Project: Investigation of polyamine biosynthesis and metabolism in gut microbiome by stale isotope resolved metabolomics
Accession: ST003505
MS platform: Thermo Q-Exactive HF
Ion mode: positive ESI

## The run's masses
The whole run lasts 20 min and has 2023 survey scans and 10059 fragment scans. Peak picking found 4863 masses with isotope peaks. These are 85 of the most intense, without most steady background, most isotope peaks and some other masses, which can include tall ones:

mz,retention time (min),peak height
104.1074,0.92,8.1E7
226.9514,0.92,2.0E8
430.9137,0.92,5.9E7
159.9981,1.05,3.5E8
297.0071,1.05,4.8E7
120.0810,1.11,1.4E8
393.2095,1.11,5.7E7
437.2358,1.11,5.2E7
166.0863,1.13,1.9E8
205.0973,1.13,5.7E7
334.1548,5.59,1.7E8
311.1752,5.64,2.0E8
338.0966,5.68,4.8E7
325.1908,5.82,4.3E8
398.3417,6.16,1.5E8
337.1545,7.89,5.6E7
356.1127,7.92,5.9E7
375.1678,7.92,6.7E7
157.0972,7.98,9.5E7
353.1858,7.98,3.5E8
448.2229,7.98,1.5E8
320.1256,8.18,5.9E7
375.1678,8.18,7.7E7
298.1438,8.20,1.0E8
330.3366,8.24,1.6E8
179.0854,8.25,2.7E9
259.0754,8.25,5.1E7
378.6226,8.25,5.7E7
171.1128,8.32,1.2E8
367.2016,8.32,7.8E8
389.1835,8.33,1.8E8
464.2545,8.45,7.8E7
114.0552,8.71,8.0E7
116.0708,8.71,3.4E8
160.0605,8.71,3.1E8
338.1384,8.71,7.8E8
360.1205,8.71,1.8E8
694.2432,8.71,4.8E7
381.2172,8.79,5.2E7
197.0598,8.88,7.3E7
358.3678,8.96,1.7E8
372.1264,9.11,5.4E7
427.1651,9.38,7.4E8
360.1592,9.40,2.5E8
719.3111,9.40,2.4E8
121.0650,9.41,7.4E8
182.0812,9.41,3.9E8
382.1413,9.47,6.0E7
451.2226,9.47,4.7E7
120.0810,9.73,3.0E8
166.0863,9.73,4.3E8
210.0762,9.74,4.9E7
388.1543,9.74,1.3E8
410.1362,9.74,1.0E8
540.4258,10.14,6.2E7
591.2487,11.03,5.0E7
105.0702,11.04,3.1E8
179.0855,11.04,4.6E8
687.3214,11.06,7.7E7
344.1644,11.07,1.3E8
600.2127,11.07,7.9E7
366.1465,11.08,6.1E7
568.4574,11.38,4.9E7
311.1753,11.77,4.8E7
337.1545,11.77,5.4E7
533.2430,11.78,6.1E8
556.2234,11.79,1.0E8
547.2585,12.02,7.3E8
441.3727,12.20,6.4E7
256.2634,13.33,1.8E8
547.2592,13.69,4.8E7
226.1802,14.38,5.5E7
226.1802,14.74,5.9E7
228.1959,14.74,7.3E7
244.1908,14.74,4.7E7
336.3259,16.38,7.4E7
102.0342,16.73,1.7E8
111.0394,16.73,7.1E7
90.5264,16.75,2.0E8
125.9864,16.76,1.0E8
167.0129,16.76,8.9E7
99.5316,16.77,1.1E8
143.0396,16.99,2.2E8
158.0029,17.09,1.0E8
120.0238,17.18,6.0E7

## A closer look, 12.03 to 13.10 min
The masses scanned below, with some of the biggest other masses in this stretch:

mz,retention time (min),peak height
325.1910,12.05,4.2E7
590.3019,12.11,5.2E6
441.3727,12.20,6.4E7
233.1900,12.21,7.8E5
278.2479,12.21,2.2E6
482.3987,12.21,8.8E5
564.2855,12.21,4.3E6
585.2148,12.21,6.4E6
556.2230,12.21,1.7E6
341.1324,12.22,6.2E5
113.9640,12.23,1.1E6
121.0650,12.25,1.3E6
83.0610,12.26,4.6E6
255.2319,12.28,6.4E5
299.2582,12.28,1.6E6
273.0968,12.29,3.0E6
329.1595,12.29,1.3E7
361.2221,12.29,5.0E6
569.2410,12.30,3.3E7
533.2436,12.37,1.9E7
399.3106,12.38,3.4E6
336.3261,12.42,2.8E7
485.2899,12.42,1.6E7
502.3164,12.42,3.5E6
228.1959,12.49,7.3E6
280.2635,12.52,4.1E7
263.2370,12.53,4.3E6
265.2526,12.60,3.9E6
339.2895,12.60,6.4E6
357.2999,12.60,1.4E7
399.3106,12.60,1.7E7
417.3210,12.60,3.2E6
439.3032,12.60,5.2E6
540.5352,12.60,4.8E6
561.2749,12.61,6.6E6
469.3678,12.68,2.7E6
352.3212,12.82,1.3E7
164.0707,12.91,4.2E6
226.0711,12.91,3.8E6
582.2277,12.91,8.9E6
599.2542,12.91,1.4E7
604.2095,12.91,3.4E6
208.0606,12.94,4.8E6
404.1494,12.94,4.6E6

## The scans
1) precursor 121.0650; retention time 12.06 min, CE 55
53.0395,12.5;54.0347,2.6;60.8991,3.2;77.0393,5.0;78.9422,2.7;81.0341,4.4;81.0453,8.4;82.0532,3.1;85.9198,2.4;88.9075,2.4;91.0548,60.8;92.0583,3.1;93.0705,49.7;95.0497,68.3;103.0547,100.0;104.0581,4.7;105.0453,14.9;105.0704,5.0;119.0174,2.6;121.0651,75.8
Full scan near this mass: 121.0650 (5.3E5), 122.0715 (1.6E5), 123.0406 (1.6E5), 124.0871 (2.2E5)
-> Ion formula C8H9O+; adduct and structure open. May be an in-source fragment.
Assigned peaks: 121.0651 = precursor; 103.0547 = C8H7+ (loss of H2O); 95.0497 = C6H7O+ (loss of C2H2); 93.0705 = C7H9+ (loss of CO); 91.0548 = C7H7+ (loss of CH2O); 81.0341 = C5H5O+ (loss of C3H4); 77.0393 = C6H5+ (loss of C2H4O); 53.0395 = C4H5+ (loss of C4H4O)

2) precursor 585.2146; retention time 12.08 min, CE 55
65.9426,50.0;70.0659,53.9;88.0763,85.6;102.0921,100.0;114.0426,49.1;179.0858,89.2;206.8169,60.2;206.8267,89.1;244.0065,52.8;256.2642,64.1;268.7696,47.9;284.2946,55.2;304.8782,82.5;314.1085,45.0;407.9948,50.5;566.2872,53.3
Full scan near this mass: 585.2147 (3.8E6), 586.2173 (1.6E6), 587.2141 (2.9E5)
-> Ion formula probably C35H34KN2O4+. Another ion of the same compound would help confirm this. Much of the strong signal is not assigned to this ion.

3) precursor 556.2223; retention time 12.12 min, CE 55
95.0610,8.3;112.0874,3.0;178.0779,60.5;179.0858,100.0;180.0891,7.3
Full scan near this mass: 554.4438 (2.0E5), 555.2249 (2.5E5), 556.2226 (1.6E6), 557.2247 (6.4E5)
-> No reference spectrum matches. Ranked ion formulas (unconfirmed): C27H34N5O6S+, score 0.09. Low-mass fragments fit 95.0610 C5H7N2+.

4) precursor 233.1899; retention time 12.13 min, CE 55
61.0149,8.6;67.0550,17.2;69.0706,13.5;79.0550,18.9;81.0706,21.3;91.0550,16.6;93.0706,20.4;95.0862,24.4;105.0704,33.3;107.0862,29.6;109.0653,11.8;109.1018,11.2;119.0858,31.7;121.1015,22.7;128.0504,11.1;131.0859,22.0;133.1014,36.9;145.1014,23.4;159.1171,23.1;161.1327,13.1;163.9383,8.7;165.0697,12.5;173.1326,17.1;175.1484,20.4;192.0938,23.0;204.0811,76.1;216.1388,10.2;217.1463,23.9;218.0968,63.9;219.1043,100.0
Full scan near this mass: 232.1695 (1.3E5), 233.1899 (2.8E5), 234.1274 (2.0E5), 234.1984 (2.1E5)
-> Ion C16H25O+, likely [M+H]+ of C16H24O; structure open.
Assigned peaks: 175.1484 = C13H19+ (loss of C3H6O); 173.1326 = C13H17+ (loss of C3H8O); 161.1327 = C12H17+ (loss of C4H8O); 159.1171 = C12H15+ (loss of C4H10O); 145.1014 = C11H13+ (loss of C5H12O); 133.1014 = C10H13+; 131.0859 = C10H11+; 121.1015 = C9H13+; 119.0858 = C9H11+; 109.1018 = C8H13+; 109.0653 = C7H9O+; 107.0862 = C8H11+; 105.0704 = C8H9+; 95.0862 = C7H11+; 93.0706 = C7H9+; 91.0550 = C7H7+; 81.0706 = C6H9+; 79.0550 = C6H7+; 69.0706 = C5H9+; 67.0550 = C5H7+

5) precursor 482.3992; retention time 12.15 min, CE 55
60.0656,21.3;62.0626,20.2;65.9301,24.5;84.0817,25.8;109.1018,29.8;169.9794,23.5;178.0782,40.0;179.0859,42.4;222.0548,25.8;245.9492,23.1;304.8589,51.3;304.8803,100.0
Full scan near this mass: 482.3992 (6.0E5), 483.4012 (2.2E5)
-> Ion formula probably C32H52NO2+. Another ion of the same compound would help confirm this. Much of the strong signal is not assigned to this ion.

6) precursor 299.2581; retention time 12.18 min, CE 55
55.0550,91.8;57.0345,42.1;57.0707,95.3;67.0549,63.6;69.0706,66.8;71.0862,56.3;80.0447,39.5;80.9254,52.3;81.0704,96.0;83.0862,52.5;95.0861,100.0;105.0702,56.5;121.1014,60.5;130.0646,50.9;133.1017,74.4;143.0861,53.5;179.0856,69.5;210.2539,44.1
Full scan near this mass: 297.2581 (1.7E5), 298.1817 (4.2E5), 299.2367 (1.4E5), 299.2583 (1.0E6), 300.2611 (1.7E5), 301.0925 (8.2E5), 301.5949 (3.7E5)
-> Ion C18H35O3+, likely [M+H]+ of C18H34O3; structure open.
Assigned peaks: 133.1017 = C10H13+; 121.1014 = C9H13+; 105.0702 = C8H9+; 95.0861 = C7H11+; 83.0862 = C6H11+; 81.0704 = C6H9+; 71.0862 = C5H11+; 69.0706 = C5H9+; 67.0549 = C5H7+; 57.0707 = C4H9+; 57.0345 = C3H5O+; 55.0550 = C4H7+

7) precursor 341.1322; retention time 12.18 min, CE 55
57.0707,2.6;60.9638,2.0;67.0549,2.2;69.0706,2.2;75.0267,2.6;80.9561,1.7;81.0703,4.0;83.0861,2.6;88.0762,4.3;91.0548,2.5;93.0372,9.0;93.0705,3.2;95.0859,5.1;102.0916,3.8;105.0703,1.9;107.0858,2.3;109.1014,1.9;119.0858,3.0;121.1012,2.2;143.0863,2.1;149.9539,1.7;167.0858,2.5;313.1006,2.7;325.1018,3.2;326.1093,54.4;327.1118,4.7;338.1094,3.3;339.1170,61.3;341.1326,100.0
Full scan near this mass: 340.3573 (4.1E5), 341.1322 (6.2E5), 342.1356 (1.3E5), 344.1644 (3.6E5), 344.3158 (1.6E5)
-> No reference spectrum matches. Ranked ion formulas (unconfirmed): C19H21N2O2S+, score 0.62. The first would be C19H20N2O2S as [M+H]+. Assuming C19H21N2O2S+: assigned ions: 325.1018 C18H17N2O2S+, 119.0858 C9H11+, 102.0916 C5H12NO+, 95.0859 C7H11+, 93.0705 C7H9+, 93.0372 C3H9OS+, 91.0548 C7H7+, 88.0762 C4H10NO+, 83.0861 C6H11+, 81.0703 C6H9+, 75.0267 C3H7S+, 57.0707 C4H9+.

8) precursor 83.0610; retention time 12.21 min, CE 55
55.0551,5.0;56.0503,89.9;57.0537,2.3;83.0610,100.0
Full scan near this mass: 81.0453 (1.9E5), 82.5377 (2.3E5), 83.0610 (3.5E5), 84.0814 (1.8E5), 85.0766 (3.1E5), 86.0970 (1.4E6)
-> Ion C4H7N2+, likely [M+H]+ of C4H6N2; structure open.
Assigned peaks: 83.0610 = precursor; 56.0503 = C3H6N+ (loss of HCN)
Ranked candidates for C4H6N2 [M+H]+: Fomepizole, Cc1cn[nH]c1, p=29%; 4-methylimidazole, Cc1cnc[nH]1, p=8%; 1-Methylimidazole, Cn1ccnc1, p=8%; 2-Methylimidazole, Cc1ncc[nH]1, p=4%; none of these, p=51%

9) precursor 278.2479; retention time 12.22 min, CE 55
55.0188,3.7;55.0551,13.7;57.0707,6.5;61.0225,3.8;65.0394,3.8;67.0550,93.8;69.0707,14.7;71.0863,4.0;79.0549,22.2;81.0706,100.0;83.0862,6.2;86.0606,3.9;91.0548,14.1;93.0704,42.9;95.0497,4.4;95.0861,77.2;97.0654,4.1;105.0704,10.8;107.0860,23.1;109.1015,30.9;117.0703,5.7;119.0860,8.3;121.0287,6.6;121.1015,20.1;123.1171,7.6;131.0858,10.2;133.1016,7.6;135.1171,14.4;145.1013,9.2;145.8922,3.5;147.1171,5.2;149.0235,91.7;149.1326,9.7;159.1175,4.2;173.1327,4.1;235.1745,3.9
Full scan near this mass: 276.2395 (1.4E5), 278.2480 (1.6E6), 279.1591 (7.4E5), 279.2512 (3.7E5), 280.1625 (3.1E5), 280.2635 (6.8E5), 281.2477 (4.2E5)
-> Ion formula C18H32NO+; adduct and structure open.
Assigned peaks: 149.1326 = C11H17+; 147.1171 = C11H15+; 145.1013 = C11H13+; 135.1171 = C10H15+; 133.1016 = C10H13+; 131.0858 = C10H11+; 123.1171 = C9H15+; 121.1015 = C9H13+; 119.0860 = C9H11+; 117.0703 = C9H9+; 109.1015 = C8H13+; 107.0860 = C8H11+; 105.0704 = C8H9+; 97.0654 = C6H9O+; 95.0861 = C7H11+; 95.0497 = C6H7O+; 93.0704 = C7H9+; 91.0548 = C7H7+; 83.0862 = C6H11+; 81.0706 = C6H9+; 79.0549 = C6H7+; 71.0863 = C5H11+; 69.0707 = C5H9+; 67.0550 = C5H7+; 57.0707 = C4H9+; 55.0551 = C4H7+

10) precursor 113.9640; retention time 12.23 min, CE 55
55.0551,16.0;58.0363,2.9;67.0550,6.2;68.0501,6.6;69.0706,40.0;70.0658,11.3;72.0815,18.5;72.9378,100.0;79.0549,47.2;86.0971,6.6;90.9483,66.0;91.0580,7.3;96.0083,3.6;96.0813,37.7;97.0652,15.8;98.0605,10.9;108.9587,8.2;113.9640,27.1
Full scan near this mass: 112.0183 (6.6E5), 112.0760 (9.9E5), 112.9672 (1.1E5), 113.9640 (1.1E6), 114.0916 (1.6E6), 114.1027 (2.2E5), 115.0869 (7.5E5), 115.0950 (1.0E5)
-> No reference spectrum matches. No formula scored well. The spectrum may be mixed.

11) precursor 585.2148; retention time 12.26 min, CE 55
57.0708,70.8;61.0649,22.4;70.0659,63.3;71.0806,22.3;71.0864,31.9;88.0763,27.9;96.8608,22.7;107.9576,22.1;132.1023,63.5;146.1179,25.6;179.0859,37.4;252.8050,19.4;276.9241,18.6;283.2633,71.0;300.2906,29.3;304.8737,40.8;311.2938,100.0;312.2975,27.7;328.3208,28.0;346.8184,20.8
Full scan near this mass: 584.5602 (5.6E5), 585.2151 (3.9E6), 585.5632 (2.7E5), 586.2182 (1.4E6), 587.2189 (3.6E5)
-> Ion formula probably C35H34KN2O4+. Another ion of the same compound would help confirm this. Much of the strong signal is not assigned to this ion.

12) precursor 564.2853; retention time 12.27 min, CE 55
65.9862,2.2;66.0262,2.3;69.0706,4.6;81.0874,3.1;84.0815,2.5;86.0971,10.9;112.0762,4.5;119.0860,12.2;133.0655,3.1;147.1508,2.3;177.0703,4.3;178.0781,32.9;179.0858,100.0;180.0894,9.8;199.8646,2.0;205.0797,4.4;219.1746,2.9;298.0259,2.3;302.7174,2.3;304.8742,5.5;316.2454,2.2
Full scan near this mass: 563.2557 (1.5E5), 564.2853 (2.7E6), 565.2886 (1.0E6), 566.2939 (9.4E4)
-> Elutes with scan 2, and the two masses fit one molecule, C35H34N2O4, as [M+K]+ there and [M+NH4]+ here. That would make the ion C35H38N3O4+.
Assigned peaks: 179.0858 = C14H11+; 178.0781 = C14H10+•; 177.0703 = C14H9+; 119.0860 = C9H11+; 112.0762 = C6H10NO+; 86.0971 = C5H12N+; 69.0706 = C5H9+

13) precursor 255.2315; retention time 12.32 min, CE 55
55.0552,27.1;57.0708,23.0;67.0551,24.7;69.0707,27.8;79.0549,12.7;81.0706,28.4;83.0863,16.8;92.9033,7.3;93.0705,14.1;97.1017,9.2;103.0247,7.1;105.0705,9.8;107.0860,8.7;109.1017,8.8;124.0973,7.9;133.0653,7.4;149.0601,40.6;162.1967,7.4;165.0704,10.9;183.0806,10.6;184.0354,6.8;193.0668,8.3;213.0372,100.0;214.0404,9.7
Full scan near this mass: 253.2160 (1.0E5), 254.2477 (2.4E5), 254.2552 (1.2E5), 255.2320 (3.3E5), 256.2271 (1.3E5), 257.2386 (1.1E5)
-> Ion formula C16H31O2+; adduct and structure open. This scan alone may not settle the call.
Assigned peaks: 109.1017 = C8H13+; 107.0860 = C8H11+; 105.0705 = C8H9+; 97.1017 = C7H13+; 93.0705 = C7H9+; 83.0863 = C6H11+; 81.0706 = C6H9+; 79.0549 = C6H7+; 69.0707 = C5H9+; 67.0551 = C5H7+; 57.0708 = C4H9+; 55.0552 = C4H7+

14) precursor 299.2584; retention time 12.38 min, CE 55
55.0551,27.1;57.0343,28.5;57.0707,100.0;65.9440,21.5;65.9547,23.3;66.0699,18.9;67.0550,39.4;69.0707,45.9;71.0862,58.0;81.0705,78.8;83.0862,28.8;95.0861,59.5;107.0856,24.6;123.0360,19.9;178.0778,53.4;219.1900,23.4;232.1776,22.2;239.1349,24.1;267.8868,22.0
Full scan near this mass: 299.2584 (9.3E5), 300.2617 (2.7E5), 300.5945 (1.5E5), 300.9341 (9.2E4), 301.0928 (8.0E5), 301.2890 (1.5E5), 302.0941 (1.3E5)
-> Ion formula C18H35O3+; adduct and structure open.
Assigned peaks: 107.0856 = C8H11+; 95.0861 = C7H11+; 83.0862 = C6H11+; 81.0705 = C6H9+; 71.0862 = C5H11+; 69.0707 = C5H9+; 67.0550 = C5H7+; 57.0707 = C4H9+; 57.0343 = C3H5O+; 55.0551 = C4H7+

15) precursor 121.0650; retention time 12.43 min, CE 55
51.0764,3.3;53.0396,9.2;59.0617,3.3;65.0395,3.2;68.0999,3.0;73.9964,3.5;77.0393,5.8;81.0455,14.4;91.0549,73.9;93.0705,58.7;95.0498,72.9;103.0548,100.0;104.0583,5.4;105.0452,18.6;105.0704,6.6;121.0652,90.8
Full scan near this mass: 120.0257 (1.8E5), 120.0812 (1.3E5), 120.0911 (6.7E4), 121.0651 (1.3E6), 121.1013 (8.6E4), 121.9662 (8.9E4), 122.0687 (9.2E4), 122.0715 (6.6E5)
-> Ion formula C8H9O+; adduct and structure open.
Assigned peaks: 121.0652 = precursor; 103.0548 = C8H7+ (loss of H2O); 95.0498 = C6H7O+ (loss of C2H2); 93.0705 = C7H9+ (loss of CO); 91.0549 = C7H7+ (loss of CH2O); 77.0393 = C6H5+ (loss of C2H4O); 53.0396 = C4H5+ (loss of C4H4O)

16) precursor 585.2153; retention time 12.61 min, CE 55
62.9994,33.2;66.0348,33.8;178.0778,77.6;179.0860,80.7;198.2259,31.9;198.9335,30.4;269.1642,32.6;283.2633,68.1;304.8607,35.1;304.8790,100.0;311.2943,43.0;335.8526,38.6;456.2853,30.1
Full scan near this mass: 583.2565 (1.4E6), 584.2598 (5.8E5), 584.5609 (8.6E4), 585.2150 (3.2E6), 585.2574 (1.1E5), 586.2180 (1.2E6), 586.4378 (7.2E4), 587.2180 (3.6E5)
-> Ion formula probably C35H34KN2O4+. Another ion of the same compound would help confirm this. Much of the strong signal is not assigned to this ion.

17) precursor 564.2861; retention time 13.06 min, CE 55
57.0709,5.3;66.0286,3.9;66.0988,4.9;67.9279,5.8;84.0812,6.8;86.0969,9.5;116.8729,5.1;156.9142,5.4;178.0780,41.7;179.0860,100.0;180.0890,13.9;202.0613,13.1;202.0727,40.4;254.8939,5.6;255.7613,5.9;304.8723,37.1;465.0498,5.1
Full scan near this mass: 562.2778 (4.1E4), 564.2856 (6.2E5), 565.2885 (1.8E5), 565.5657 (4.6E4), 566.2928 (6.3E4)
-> This mass peaks at the same time as that of scan 2, and together they fit one molecule, C35H34N2O4, as [M+K]+ there and [M+NH4]+ here. That would make the ion C35H38N3O4+.
Assigned peaks: 202.0613 = C10H8N3O2+; 179.0860 = C14H11+; 178.0780 = C14H10+•; 86.0969 = C5H12N+; 84.0812 = C5H10N+; 57.0709 = C4H9+

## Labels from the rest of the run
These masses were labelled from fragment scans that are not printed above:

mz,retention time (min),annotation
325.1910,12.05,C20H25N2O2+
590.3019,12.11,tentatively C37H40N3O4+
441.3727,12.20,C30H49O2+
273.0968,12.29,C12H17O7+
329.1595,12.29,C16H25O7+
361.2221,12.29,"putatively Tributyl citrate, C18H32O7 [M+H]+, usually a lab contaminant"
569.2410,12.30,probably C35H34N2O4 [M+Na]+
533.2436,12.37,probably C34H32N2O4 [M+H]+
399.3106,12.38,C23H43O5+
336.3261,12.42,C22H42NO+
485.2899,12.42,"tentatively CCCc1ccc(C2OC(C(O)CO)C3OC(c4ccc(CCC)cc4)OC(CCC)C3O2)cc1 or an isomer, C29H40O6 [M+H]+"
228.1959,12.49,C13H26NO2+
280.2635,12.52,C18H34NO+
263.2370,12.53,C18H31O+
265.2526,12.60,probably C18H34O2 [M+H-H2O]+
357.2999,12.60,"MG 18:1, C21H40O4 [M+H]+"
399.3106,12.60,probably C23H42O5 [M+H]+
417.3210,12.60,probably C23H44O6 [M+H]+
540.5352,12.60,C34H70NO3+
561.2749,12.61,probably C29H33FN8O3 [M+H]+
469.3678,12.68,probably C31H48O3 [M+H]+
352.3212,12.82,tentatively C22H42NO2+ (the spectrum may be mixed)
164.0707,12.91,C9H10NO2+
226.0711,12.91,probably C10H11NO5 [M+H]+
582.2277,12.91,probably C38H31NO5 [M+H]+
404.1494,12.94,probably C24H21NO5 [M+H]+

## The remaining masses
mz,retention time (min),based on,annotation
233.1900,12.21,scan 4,probably C16H24O [M+H]+
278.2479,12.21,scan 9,C18H32NO+
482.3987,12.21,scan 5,tentatively C32H52NO2+ (the spectrum may be mixed)
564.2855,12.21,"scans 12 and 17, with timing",probably [M+NH4]+ of the molecule that gives 569.2410 (C35H34N2O4)
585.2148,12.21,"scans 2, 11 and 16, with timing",probably [M+K]+ of the molecule that gives 569.2410 (C35H34N2O4)
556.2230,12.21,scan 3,no label
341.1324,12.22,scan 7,no label
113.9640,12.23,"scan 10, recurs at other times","no label (perhaps background, or a peak's tail)"
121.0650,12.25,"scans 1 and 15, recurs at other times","C8H9O+ (perhaps background, or a peak's tail)"
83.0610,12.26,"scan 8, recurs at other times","probably C4H6N2 [M+H]+ (perhaps background, or a peak's tail)"
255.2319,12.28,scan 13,probably C16H31O2+
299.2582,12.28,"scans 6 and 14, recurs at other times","probably C18H34O3 [M+H]+ (perhaps background, or a peak's tail)"
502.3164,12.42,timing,probably [M+NH4]+ of the molecule that gives 485.2899 (C29H40O6)
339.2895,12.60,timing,probably [M+H-H2O]+ of the molecule that gives 357.2999 (MG 18:1)
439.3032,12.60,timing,probably [M+Na]+ of the molecule that gives 417.3210 (C23H44O6)
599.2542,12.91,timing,probably [M+NH4]+ of the molecule that gives 582.2277 (C38H31NO5)
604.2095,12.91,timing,probably [M+Na]+ of the molecule that gives 582.2277 (C38H31NO5)
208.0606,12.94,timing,probably [M+H-H2O]+ of the molecule that gives 226.0711 (C10H11NO5)

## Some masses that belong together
- At 12.30 min, 3 masses probably come from one molecule, C35H34N2O4: 569.2410 [M+Na]+, 564.2855 [M+NH4]+ and 585.2148 [M+K]+.
- At 12.42 min, 2 masses probably come from one molecule, tentatively CCCc1ccc(C2OC(C(O)CO)C3OC(c4ccc(CCC)cc4)OC(CCC)C3O2)cc1 or an isomer (C29H40O6): 485.2899 [M+H]+ and 502.3164 [M+NH4]+.
- At 12.60 min, 2 masses probably come from one molecule, MG 18:1 (C21H40O4): 357.2999 [M+H]+ and 339.2895 [M+H-H2O]+.
- At 12.60 min, 2 masses probably come from one molecule, C23H44O6: 417.3210 [M+H]+ and 439.3032 [M+Na]+.
- At 12.91 min, 3 masses probably come from one molecule, C38H31NO5: 582.2277 [M+H]+, 604.2095 [M+Na]+ and 599.2542 [M+NH4]+.
- At 12.91 min, 2 masses probably come from one molecule, C10H11NO5: 226.0711 [M+H]+ and 208.0606 [M+H-H2O]+.